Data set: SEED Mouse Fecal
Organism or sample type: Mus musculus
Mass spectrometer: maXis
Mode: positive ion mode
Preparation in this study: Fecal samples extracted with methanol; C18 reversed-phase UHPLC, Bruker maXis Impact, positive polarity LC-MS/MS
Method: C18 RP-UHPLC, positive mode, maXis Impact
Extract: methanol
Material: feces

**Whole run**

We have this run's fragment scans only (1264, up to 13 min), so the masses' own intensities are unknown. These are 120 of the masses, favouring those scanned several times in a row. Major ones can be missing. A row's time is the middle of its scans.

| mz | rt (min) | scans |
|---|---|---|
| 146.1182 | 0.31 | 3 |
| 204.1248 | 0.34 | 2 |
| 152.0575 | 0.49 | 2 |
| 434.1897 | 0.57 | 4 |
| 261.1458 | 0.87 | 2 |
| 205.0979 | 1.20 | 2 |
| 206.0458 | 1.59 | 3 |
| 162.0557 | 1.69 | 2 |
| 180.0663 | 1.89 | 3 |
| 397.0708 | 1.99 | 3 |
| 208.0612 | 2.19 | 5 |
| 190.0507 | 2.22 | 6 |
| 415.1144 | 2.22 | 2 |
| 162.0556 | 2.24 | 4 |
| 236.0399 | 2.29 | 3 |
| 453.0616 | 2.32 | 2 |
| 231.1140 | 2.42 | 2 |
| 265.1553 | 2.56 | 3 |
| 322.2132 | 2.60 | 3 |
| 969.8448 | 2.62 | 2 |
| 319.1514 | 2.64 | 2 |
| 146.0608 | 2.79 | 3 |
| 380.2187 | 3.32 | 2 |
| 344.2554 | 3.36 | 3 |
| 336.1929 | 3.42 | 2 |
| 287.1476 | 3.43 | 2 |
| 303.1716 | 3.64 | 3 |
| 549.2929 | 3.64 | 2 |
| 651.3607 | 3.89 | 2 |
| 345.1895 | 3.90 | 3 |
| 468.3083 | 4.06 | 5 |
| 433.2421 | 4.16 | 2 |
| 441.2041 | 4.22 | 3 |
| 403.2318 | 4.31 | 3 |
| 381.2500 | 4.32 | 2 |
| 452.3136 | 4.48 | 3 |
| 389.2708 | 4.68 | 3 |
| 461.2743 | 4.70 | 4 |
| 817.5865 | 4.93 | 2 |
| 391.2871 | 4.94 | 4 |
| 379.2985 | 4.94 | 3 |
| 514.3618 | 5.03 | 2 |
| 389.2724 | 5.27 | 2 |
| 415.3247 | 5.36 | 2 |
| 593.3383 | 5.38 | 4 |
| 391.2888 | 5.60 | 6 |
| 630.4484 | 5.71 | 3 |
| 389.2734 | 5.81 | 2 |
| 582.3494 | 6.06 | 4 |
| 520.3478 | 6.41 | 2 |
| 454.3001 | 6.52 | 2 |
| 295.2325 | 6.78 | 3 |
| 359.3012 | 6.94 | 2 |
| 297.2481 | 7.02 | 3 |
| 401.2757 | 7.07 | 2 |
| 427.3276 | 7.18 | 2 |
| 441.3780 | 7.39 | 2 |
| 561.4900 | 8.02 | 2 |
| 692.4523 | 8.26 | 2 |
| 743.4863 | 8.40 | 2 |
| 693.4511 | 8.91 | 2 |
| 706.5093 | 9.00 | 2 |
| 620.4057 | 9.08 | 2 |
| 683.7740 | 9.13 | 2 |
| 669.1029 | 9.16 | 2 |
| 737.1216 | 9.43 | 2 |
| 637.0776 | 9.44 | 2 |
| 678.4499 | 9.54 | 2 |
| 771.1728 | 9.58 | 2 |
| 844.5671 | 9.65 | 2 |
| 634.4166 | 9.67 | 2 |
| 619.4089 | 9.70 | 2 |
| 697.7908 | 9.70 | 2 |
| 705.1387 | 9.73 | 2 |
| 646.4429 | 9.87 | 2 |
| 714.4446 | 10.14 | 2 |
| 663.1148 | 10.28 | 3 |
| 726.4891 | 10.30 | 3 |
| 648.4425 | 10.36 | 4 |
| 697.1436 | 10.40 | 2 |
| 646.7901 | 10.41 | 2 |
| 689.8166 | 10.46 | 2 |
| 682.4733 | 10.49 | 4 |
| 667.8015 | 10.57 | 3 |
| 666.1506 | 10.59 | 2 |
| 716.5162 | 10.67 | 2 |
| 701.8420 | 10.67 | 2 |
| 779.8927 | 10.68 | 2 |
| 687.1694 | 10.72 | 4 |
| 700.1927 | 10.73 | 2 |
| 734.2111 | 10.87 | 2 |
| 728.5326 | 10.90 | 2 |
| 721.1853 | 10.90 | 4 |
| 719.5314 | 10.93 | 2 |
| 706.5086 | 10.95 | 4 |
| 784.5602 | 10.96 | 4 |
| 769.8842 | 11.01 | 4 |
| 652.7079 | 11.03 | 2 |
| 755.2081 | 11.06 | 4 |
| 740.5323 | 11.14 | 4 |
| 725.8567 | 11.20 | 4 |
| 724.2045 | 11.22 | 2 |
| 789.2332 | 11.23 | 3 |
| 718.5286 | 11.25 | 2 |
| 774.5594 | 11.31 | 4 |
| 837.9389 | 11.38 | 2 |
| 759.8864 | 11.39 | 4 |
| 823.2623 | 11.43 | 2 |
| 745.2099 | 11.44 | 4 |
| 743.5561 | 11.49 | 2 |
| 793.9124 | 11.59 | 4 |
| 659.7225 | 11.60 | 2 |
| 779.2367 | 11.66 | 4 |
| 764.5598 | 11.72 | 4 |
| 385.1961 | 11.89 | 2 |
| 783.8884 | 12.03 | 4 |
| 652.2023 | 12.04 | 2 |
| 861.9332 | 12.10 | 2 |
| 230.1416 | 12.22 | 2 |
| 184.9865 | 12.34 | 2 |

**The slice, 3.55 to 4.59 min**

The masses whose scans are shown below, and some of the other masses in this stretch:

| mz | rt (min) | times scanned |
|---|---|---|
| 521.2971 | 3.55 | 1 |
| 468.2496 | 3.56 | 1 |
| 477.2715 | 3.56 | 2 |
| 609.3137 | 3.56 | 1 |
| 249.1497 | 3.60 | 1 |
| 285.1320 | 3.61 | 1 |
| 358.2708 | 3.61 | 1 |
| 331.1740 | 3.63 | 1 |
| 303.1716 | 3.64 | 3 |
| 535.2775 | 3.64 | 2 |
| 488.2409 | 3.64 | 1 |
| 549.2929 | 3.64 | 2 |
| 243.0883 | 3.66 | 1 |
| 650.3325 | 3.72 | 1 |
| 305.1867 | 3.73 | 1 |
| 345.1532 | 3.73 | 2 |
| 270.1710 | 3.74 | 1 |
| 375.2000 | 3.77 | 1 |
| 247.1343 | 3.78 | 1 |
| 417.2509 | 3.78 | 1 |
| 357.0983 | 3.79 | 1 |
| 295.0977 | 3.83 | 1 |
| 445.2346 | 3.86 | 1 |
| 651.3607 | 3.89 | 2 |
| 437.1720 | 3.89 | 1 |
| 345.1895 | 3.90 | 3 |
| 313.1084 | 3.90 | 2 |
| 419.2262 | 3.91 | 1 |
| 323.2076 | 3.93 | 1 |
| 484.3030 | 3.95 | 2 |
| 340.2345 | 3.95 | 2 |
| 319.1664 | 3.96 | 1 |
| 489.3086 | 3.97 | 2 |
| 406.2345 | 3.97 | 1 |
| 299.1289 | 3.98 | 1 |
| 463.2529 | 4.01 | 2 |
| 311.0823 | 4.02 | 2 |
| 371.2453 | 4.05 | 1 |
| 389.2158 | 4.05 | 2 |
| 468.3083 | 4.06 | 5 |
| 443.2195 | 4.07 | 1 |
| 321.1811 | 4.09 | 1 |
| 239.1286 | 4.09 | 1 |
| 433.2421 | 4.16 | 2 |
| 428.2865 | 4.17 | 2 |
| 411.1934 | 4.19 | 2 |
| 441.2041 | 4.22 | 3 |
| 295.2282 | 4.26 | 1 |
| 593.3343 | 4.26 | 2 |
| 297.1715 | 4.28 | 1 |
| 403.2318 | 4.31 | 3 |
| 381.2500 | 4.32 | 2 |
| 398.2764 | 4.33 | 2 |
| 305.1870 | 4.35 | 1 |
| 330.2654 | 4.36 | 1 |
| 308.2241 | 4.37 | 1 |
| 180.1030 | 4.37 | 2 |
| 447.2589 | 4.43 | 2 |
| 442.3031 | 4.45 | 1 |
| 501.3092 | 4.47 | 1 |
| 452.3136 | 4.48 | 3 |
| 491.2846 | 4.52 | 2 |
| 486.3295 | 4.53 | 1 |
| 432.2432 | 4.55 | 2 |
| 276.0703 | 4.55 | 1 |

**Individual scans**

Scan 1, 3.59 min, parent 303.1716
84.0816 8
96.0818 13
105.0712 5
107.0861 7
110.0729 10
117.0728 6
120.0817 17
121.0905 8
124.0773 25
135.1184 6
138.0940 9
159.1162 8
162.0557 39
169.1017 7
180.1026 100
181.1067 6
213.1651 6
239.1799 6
Ion C17H23N2O3+, likely [M+H]+ of C17H22N2O3; structure open.
Fragment ions: 84.0816 C5H10N+; 96.0818 C6H10N+; 105.0712 C8H9+; 107.0861 C8H11+; 120.0817 C8H10N+; 124.0773 C7H10NO+; 135.1184 C10H15+; 162.0557 C9H8NO2+; 169.1017 C13H13+; 180.1026 C10H14NO2+; 213.1651 C16H21+

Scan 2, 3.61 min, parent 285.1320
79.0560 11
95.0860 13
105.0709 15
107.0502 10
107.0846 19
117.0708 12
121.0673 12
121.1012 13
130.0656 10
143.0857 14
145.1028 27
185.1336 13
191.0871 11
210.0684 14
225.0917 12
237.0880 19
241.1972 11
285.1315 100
Small ions: 145.1028 C11H13+, 143.0857 C11H11+, 130.0656 C9H8N+, 121.1012 C9H13+, 117.0708 C9H9+, 107.0502 C7H7O+, 105.0709 C8H9+, 95.0860 C7H11+. Possible markers: 130.0656 (indole methylene).

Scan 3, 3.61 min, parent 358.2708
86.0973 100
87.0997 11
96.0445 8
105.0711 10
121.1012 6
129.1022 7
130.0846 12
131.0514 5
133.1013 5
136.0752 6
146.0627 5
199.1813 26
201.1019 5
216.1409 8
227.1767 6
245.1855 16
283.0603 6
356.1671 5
Ion C18H36N3O4+, likely [M+H]+ of C18H35N3O4; structure open. A better scan would help confirm this.
Ranked candidates for C18H35N3O4 [M+H]+: Leu-leu-leu, CC(C)CC(N)C(=O)NC(CC(C)C)C(=O)NC(CC(C)C)C(=O)O: 0.12; Leu-Leu-Ile, CCC(C)C(NC(=O)C(CC(C)C)NC(=O)C(N)CC(C)C)C(=O)O: 0.03; Ile-Ile-Ile, CCC(C)C(N)C(=O)NC(C(=O)NC(C(=O)O)C(C)CC)C(C)CC: 0.03; not listed: 0.82
Fragment ions: 86.0973 C5H12N+; 96.0445 C5H6NO+; 105.0711 C8H9+; 121.1012 C9H13+; 129.1022 C6H13N2O+; 133.1013 C10H13+; 199.1813 C11H23N2O+; 227.1767 C12H23N2O2+

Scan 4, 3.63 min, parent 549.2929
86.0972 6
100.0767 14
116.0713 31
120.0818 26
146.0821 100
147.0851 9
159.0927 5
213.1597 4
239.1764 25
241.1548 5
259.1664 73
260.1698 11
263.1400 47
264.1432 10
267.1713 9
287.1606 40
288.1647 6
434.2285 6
Ion formula probably C27H41N4O8+.
Fragment ions: 86.0972 C5H12N+; 100.0767 C5H10NO+; 116.0713 C5H10NO2+; 120.0818 C8H10N+; 146.0821 C6H12NO3+; 159.0927 C10H11N2+; 239.1764 C13H23N2O2+; 259.1664 C12H23N2O4+; 263.1400 C14H19N2O3+; 267.1713 C14H23N2O3+; 287.1606 C13H23N2O5+

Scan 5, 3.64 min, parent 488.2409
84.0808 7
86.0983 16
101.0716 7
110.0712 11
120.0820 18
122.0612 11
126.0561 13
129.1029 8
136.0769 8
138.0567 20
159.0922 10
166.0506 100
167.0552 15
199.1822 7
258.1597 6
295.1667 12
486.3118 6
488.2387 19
Small ions: 159.0922 C10H11N2+, 138.0567 C7H8NO2+, 136.0769 C8H10NO+, 126.0561 C6H8NO2+, 122.0612 C7H8NO+, 120.0820 C8H10N+, 110.0712 C5H8N3+, 101.0716 C4H9N2O+, 84.0808 C5H10N+. Possible markers: 120.0820 (phenylalanine immonium).

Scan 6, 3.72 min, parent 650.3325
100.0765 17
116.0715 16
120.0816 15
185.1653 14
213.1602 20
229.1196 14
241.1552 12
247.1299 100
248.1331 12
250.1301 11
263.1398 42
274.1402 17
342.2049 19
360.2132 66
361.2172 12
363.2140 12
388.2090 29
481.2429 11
Small ions: 120.0816 C8H10N+, 116.0715 C5H10NO2+. Possible markers: 120.0816 (phenylalanine immonium).

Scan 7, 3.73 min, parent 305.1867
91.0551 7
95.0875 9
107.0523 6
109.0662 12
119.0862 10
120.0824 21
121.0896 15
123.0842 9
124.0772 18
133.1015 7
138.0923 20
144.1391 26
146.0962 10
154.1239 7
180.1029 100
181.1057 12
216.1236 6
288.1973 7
Ion formula probably C17H25N2O3+. A better scan would help confirm this.
Fragment ions: 91.0551 C7H7+; 109.0662 C7H9O+; 119.0862 C9H11+; 120.0824 C8H10N+; 121.0896 C8H11N+•; 124.0772 C7H10NO+; 133.1015 C10H13+; 138.0923 C8H12NO+; 144.1391 C8H18NO+; 154.1239 C9H16NO+; 180.1029 C10H14NO2+

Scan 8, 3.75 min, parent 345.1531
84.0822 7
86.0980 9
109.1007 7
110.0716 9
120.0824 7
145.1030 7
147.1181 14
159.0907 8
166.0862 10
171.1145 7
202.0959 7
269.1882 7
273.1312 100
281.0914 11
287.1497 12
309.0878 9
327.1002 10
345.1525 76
Small ions: 147.1181 C11H15+, 145.1030 C11H13+, 120.0824 C8H10N+, 110.0716 C5H8N3+, 84.0822 C5H10N+.

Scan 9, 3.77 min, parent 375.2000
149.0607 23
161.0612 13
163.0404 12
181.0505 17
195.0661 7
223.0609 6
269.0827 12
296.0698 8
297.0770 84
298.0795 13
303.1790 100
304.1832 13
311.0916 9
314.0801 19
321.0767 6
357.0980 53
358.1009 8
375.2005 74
Composition C16H32NaO8+; not identified further. A better scan would help confirm this.

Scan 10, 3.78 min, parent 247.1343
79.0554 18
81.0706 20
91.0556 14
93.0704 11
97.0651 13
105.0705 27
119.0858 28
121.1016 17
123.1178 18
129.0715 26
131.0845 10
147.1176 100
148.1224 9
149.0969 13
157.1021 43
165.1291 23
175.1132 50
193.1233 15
Composition C15H19O3+; not identified further.
Fragment ions: 79.0554 C6H7+; 81.0706 C6H9+; 91.0556 C7H7+; 93.0704 C7H9+; 97.0651 C6H9O+; 105.0705 C8H9+; 119.0858 C9H11+; 121.1016 C9H13+; 123.1178 C9H15+; 129.0715 C10H9+; 147.1176 C11H15+; 149.0969 C10H13O+; 157.1021 C12H13+; 165.1291 C11H17O+; 175.1132 C12H15O+; 193.1233 C12H17O2+

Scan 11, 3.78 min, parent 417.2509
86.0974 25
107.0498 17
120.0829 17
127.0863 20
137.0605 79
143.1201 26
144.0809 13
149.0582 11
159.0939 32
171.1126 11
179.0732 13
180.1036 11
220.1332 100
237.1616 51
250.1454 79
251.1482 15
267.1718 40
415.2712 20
Ion C22H33N4O4+, likely [M+H]+ of C22H32N4O4; structure open. A better scan would help confirm this.
Ranked candidates for C22H32N4O4 [M+H]+: CC(C)CC(NC(=O)C(Cc1c[nH]c2ccccc12)NC(=O)C(N)C(C)C)C(=O)O: 0.07; CCC(C)C(NC(=O)C(Cc1c[nH]c2ccccc12)NC(=O)C(N)C(C)C)C(=O)O: 0.04; not listed: 0.89
Fragment ions: 86.0974 C5H12N+; 107.0498 C7H7O+; 137.0605 C8H9O2+; 144.0809 C10H10N+; 179.0732 C13H9N+•; 180.1036 C10H14NO2+; 220.1332 C11H16N4O+•; 237.1616 C13H21N2O2+; 250.1454 C14H20NO3+; 267.1718 C14H23N2O3+

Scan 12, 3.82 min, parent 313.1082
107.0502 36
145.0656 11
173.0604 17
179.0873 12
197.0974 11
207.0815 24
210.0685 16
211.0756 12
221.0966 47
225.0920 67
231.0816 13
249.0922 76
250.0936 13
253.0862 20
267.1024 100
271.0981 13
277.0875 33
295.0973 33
Ion C18H17O5+, likely [M+H]+ of C18H16O5; structure open.
Fragment ions: 107.0502 C7H7O+; 145.0656 C10H9O+; 173.0604 C11H9O2+; 179.0873 C14H11+; 197.0974 C14H13O+; 207.0815 C15H11O+; 210.0685 C14H10O2+•; 211.0756 C14H11O2+; 221.0966 C16H13O+; 225.0920 C15H13O2+; 231.0816 C17H11O+; 249.0922 C17H13O2+; 253.0862 C16H13O3+; 267.1024 C17H15O3+; 271.0981 C16H15O4+; 277.0875 C18H13O3+; 295.0973 C18H15O4+

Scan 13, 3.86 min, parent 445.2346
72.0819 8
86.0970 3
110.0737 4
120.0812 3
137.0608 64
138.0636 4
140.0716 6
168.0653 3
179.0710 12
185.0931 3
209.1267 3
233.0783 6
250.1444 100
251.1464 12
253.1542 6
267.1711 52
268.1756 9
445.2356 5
Tentatively JBIR-94, COc1cc(CCC(=O)NCCCCNC(=O)CCc2ccc(O)c(OC)c2)ccc1O (C24H32N2O6, [M+H]+). Class: Phenols.
Ranked candidates for C24H32N2O6 [M+H]+: JBIR-94, COc1cc(CCC(=O)NCCCCNC(=O)CCc2ccc(O)c(OC)c2)ccc1O: 0.67; not listed: 0.33
Fragment ions: 72.0819 C4H10N+; 137.0608 C8H9O2+; 140.0716 C7H10NO2+; 179.0710 C10H11O3+; 233.0783 C8H13N2O6+; 250.1444 C14H20NO3+; 267.1711 C14H23N2O3+; 445.2356 C24H33N2O6+ precursor

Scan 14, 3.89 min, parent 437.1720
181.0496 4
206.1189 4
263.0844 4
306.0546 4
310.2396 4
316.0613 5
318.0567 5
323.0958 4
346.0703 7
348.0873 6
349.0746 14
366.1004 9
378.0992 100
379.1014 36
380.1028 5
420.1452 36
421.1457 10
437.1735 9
Mass differences fit NH3 to 420.1452, C3H9N to 378.0992.

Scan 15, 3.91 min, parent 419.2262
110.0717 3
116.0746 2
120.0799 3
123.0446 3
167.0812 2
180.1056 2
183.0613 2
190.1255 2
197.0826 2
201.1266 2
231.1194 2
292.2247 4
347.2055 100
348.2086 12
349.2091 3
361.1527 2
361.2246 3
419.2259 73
Ion C18H36NaO9+, likely [M+Na]+ of C18H36O9; structure open.
Ranked candidates for C18H36O9 [M+Na]+: CCCOCCOCCOCCOCCOCCOCCOCCC(=O)O: 0.06; O=C(O)CCOCCCOCCCOCCCOCCCOCC(O)CO (in silico): 0.04; CC(C)OCCOCCOCCOCCOCCOCCOCCC(=O)O: 0.04; COCCOCCOCCOCCOCCCOCCCOCCC(=O)O (in silico): 0.03; not listed: 0.83
Fragment ions: 347.2055 C15H32NaO7+; 419.2259 C18H36NaO9+ precursor

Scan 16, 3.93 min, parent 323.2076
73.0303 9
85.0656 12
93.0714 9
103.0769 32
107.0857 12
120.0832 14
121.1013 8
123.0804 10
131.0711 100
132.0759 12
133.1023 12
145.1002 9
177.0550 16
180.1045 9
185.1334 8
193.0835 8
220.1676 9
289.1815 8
Ion formula probably C15H31O7+. This ion alone may not settle the call.
Fragment ions: 85.0656 C5H9O+; 93.0714 C7H9+; 103.0769 C5H11O2+; 107.0857 C8H11+; 121.1013 C9H13+; 123.0804 C8H11O+; 131.0711 C6H11O3+; 133.1023 C10H13+

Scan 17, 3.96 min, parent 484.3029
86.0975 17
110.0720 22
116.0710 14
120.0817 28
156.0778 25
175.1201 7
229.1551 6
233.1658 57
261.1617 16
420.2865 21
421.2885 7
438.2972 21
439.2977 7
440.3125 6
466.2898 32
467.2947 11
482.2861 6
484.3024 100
Mass differences fit CO2 to 440.3125, CH2O2 to 438.2972, CH2O2 + H2O to 420.2865. Small ions: 120.0817 C8H10N+, 116.0710 C5H10NO2+, 86.0975 C5H12N+. Possible markers: 120.0817 (phenylalanine immonium), 86.0975 (leucine or isoleucine immonium).

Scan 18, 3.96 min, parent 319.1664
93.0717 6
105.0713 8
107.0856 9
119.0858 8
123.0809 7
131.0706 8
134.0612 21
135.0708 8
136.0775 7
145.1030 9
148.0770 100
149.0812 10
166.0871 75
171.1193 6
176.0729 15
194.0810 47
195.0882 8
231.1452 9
Ion C17H23N2O4+, likely [M+H]+ of C17H22N2O4; structure open.
Fragment ions: 105.0713 C8H9+; 107.0856 C8H11+; 119.0858 C9H11+; 123.0809 C8H11O+; 131.0706 C6H11O3+; 134.0612 C8H8NO+; 136.0775 C8H10NO+; 145.1030 C11H13+; 148.0770 C9H10NO+; 166.0871 C9H12NO2+; 176.0729 C10H10NO2+

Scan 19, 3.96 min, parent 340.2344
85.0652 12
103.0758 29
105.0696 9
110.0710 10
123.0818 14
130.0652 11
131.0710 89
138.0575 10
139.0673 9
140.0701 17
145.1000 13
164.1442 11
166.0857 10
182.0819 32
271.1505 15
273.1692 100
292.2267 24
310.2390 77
Ion formula probably C15H34NO7+. This ion alone may not settle the call.

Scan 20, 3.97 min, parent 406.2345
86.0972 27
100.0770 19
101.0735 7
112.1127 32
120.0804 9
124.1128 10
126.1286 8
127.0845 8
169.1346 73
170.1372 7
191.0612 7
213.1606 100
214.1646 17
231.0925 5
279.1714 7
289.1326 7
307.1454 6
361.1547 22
Ion C21H32N3O5+, likely [M+H]+ of C21H31N3O5; structure open. A better scan would help confirm this.
Fragment ions: 86.0972 C5H12N+; 100.0770 C5H10NO+; 112.1127 C7H14N+; 124.1128 C8H14N+; 126.1286 C8H16N+; 169.1346 C9H17N2O+; 191.0612 C13H7N2+; 213.1606 C11H21N2O2+; 279.1714 C15H23N2O3+; 307.1454 C19H19N2O2+

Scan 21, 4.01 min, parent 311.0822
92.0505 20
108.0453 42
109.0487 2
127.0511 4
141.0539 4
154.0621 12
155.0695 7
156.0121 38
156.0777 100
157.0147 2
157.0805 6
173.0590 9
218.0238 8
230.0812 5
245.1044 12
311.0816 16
Likely Sulfadimethoxine, COc1cc(NS(=O)(=O)c2ccc(N)cc2)nc(OC)n1 (C12H14N4O4S, [M+H]+). Class: Benzene and substituted derivatives.
Ranked candidates for C12H14N4O4S [M+H]+: Sulfadimethoxine, COc1cc(NS(=O)(=O)c2ccc(N)cc2)nc(OC)n1: 0.79; sulphamoprine, COc1cc(OC)nc(NS(=O)(=O)c2ccc(N)cc2)n1: 0.09; Sulfadoxine, COc1ncnc(NS(=O)(=O)c2ccc(N)cc2)c1OC: 0.05; not listed: 0.07
Fragment ions: 92.0505 C6H6N+ from *c1ccc(N)cc1; 108.0453 C6H6NO+; 154.0621 C6H8N3O2+ from *Nc1cc(OC)nc(OC)n1; 156.0121 C6H6NO2S+ from *S(=O)(=O)c1ccc(N)cc1; 156.0777 C6H10N3O2+ from *Nc1cc(OC)nc(OC)n1; 218.0238 C6H8N3O4S+ from *S(=O)(=O)Nc1cc(OC)nc(OC)n1; 245.1044 C12H13N4O2+; 311.0816 C12H15N4O4S+ precursor

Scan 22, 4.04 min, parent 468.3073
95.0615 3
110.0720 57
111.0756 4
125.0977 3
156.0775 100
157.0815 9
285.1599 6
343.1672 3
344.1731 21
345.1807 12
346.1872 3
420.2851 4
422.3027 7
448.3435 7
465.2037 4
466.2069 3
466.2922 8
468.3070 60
Ion C24H42N3O6+, likely [M+H]+ of C24H41N3O6; structure open. A better scan would help confirm this.
Fragment ions: 110.0720 C5H8N3+; 156.0775 C6H10N3O2+; 422.3027 C23H40N3O4+; 468.3070 C24H42N3O6+ precursor

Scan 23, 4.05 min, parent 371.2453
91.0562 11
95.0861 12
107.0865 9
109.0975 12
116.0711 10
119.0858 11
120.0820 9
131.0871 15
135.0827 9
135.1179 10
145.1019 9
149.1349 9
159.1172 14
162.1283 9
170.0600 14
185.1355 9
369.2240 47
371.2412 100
Small ions: 162.1283 C11H16N+, 159.1172 C12H15+, 145.1019 C11H13+, 135.1179 C10H15+, 131.0871 C10H11+, 120.0820 C8H10N+, 119.0858 C9H11+, 116.0711 C5H10NO2+, 107.0865 C8H11+, 95.0861 C7H11+. Possible markers: 120.0820 (phenylalanine immonium).

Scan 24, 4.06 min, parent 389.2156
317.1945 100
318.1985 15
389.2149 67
Ion formula probably C17H34NaO8+.
Ranked candidates for C17H34O8 [M+Na]+: CCCCOCCOCCOCCOCCOCCOCCC(=O)O: 0.37; not listed: 0.63
Fragment ions: 317.1945 C14H30NaO6+; 389.2149 C17H34NaO8+ precursor

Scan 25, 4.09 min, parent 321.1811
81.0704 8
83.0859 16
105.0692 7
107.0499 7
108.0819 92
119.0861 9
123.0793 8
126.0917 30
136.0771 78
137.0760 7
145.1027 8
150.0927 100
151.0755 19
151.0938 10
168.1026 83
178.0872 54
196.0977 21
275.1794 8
Ion C17H25N2O4+, likely [M+H]+ of C17H24N2O4; structure open.
Fragment ions: 81.0704 C6H9+; 83.0859 C6H11+; 107.0499 C7H7O+; 108.0819 C7H10N+; 119.0861 C9H11+; 126.0917 C7H12NO+; 136.0771 C8H10NO+; 145.1027 C11H13+; 150.0927 C9H12NO+; 151.0755 C9H11O2+; 168.1026 C9H14NO2+; 178.0872 C10H12NO2+; 196.0977 C10H14NO3+

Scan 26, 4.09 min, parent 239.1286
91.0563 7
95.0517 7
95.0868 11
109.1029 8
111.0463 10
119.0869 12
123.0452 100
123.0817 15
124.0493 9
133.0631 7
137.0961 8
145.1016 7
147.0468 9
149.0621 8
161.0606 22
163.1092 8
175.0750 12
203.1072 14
Ion C13H19O4+, likely [M+H]+ of C13H18O4; structure open.
Fragment ions: 95.0868 C7H11+; 109.1029 C8H13+; 119.0869 C9H11+; 123.0452 C7H7O2+; 123.0817 C8H11O+; 137.0961 C9H13O+; 145.1016 C11H13+; 161.0606 C10H9O2+; 203.1072 C13H15O2+

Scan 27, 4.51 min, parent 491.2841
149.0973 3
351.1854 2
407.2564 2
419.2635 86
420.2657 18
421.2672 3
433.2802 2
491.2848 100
Ion formula probably C22H44NaO10+.
Ranked candidates for C22H44O10 [M+Na]+: CCC(C)COCCOCCOCCOCCOCCOCCOCCOCCC(=O)O: 0.46; not listed: 0.54
Fragment ions: 419.2635 C19H40NaO8+; 491.2848 C22H44NaO10+ precursor

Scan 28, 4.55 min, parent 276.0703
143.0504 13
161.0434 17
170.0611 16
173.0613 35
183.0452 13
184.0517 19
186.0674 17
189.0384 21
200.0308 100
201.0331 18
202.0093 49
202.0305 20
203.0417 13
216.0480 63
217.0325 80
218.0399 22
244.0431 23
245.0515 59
Ion formula probably C14H14NO3S+.
Fragment ions: 143.0504 C10H7O+; 161.0434 C10H9S+; 170.0611 C11H8NO+; 173.0613 C11H9O2+; 183.0452 C12H7O2+; 189.0384 C11H9OS+; 200.0308 C12H8OS+•; 202.0093 C11H6O2S+•; 203.0417 C11H9NOS+•; 216.0480 C12H10NOS+; 217.0325 C12H9O2S+; 218.0399 C12H10O2S+•; 244.0431 C13H10NO2S+; 245.0515 C13H11NO2S+•

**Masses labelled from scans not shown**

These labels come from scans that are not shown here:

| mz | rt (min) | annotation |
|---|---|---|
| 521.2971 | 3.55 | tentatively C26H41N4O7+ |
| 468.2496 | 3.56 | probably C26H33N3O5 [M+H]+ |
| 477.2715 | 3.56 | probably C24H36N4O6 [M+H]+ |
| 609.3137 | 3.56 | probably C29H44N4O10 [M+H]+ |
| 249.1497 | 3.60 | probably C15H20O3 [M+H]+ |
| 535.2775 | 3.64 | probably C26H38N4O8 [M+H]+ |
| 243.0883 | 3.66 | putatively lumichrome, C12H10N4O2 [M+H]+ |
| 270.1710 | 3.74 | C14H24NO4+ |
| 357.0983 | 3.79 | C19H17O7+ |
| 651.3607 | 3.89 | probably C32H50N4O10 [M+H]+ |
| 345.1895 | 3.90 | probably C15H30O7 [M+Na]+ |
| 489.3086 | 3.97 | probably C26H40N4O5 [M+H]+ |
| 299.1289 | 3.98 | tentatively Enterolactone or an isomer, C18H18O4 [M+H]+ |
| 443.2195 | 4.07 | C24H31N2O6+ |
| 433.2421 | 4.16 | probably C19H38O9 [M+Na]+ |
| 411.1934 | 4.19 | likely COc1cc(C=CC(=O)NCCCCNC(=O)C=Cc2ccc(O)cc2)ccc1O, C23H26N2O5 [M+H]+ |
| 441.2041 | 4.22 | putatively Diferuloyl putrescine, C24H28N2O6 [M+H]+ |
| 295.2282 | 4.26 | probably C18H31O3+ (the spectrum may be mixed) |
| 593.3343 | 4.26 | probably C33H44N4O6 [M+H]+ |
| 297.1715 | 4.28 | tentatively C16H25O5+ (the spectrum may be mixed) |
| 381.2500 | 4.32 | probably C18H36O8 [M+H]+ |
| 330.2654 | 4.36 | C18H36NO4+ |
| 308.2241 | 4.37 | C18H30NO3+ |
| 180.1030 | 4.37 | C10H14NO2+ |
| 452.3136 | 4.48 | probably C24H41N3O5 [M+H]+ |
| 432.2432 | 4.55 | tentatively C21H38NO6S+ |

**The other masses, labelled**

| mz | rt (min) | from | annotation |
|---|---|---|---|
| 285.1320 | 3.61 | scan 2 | unknown |
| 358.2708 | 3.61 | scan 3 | probably C18H35N3O4 [M+H]+ |
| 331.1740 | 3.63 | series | likely a PEG-type polymer or detergent, one of a series with steps of C2H4O |
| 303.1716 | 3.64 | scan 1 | probably C17H22N2O3 [M+H]+ |
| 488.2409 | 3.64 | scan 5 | unknown |
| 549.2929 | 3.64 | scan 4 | tentatively C27H41N4O8+ |
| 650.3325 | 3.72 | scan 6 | unknown |
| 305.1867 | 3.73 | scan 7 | tentatively C17H25N2O3+ |
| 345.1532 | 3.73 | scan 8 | unknown |
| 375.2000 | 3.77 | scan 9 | probably C16H32NaO8+, in a PEG-type series, so probably a contaminant |
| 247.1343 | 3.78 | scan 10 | C15H19O3+ |
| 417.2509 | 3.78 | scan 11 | probably C22H32N4O4 [M+H]+ |
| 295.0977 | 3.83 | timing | probably [M+H-H2O]+ of the molecule that gives 313.1084 (C18H16O5) |
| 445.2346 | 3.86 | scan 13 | tentatively JBIR-94, C24H32N2O6 [M+H]+ |
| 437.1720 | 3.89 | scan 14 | unknown |
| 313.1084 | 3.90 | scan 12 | probably C18H16O5 [M+H]+ |
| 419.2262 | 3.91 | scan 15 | probably C18H36O9 [M+Na]+, in a PEG-type series, so probably a contaminant |
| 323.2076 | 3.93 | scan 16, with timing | probably [M+H]+ of the molecule that gives 345.1895 (C15H30O7) |
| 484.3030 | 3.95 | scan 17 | unknown |
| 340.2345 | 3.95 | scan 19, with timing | probably [M+NH4]+ of the molecule that gives 345.1895 (C15H30O7) |
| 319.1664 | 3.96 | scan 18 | probably C17H22N2O4 [M+H]+ |
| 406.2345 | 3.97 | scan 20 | probably C21H31N3O5 [M+H]+ |
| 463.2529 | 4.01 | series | likely a PEG-type polymer or detergent, one of a series with steps of C2H4O |
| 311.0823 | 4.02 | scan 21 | likely Sulfadimethoxine, C12H14N4O4S [M+H]+, often an added standard |
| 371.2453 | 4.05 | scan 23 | unknown |
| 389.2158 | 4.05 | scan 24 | tentatively C17H34NaO8+ |
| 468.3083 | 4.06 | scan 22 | probably C24H41N3O6 [M+H]+ |
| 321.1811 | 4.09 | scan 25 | probably C17H24N2O4 [M+H]+ |
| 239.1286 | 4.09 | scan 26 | probably C13H18O4 [M+H]+ |
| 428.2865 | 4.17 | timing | probably [M+NH4]+ of the molecule that gives 433.2421 (C19H38O9) |
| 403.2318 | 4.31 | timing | probably [M+Na]+ of the molecule that gives 381.2500 (C18H36O8) |
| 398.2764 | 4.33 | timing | probably [M+NH4]+ of the molecule that gives 381.2500 (C18H36O8) |
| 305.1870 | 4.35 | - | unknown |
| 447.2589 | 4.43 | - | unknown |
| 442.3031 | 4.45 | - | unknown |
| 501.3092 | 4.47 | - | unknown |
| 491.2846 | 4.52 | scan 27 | tentatively C22H44NaO10+ |
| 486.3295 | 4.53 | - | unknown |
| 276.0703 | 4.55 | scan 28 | tentatively C14H14NO3S+ |

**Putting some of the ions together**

- At 3.90 min, 3 masses probably come from one molecule, C15H30O7: 345.1895 [M+Na]+, 323.2076 [M+H]+ and 340.2345 [M+NH4]+.
- At 3.90 min, 2 masses probably come from one molecule, C18H16O5: 313.1084 [M+H]+ and 295.0977 [M+H-H2O]+.
- At 4.16 min, 2 masses probably come from one molecule, C19H38O9: 433.2421 [M+Na]+ and 428.2865 [M+NH4]+.
- At 4.32 min, 3 masses probably come from one molecule, C18H36O8: 381.2500 [M+H]+, 403.2318 [M+Na]+ and 398.2764 [M+NH4]+.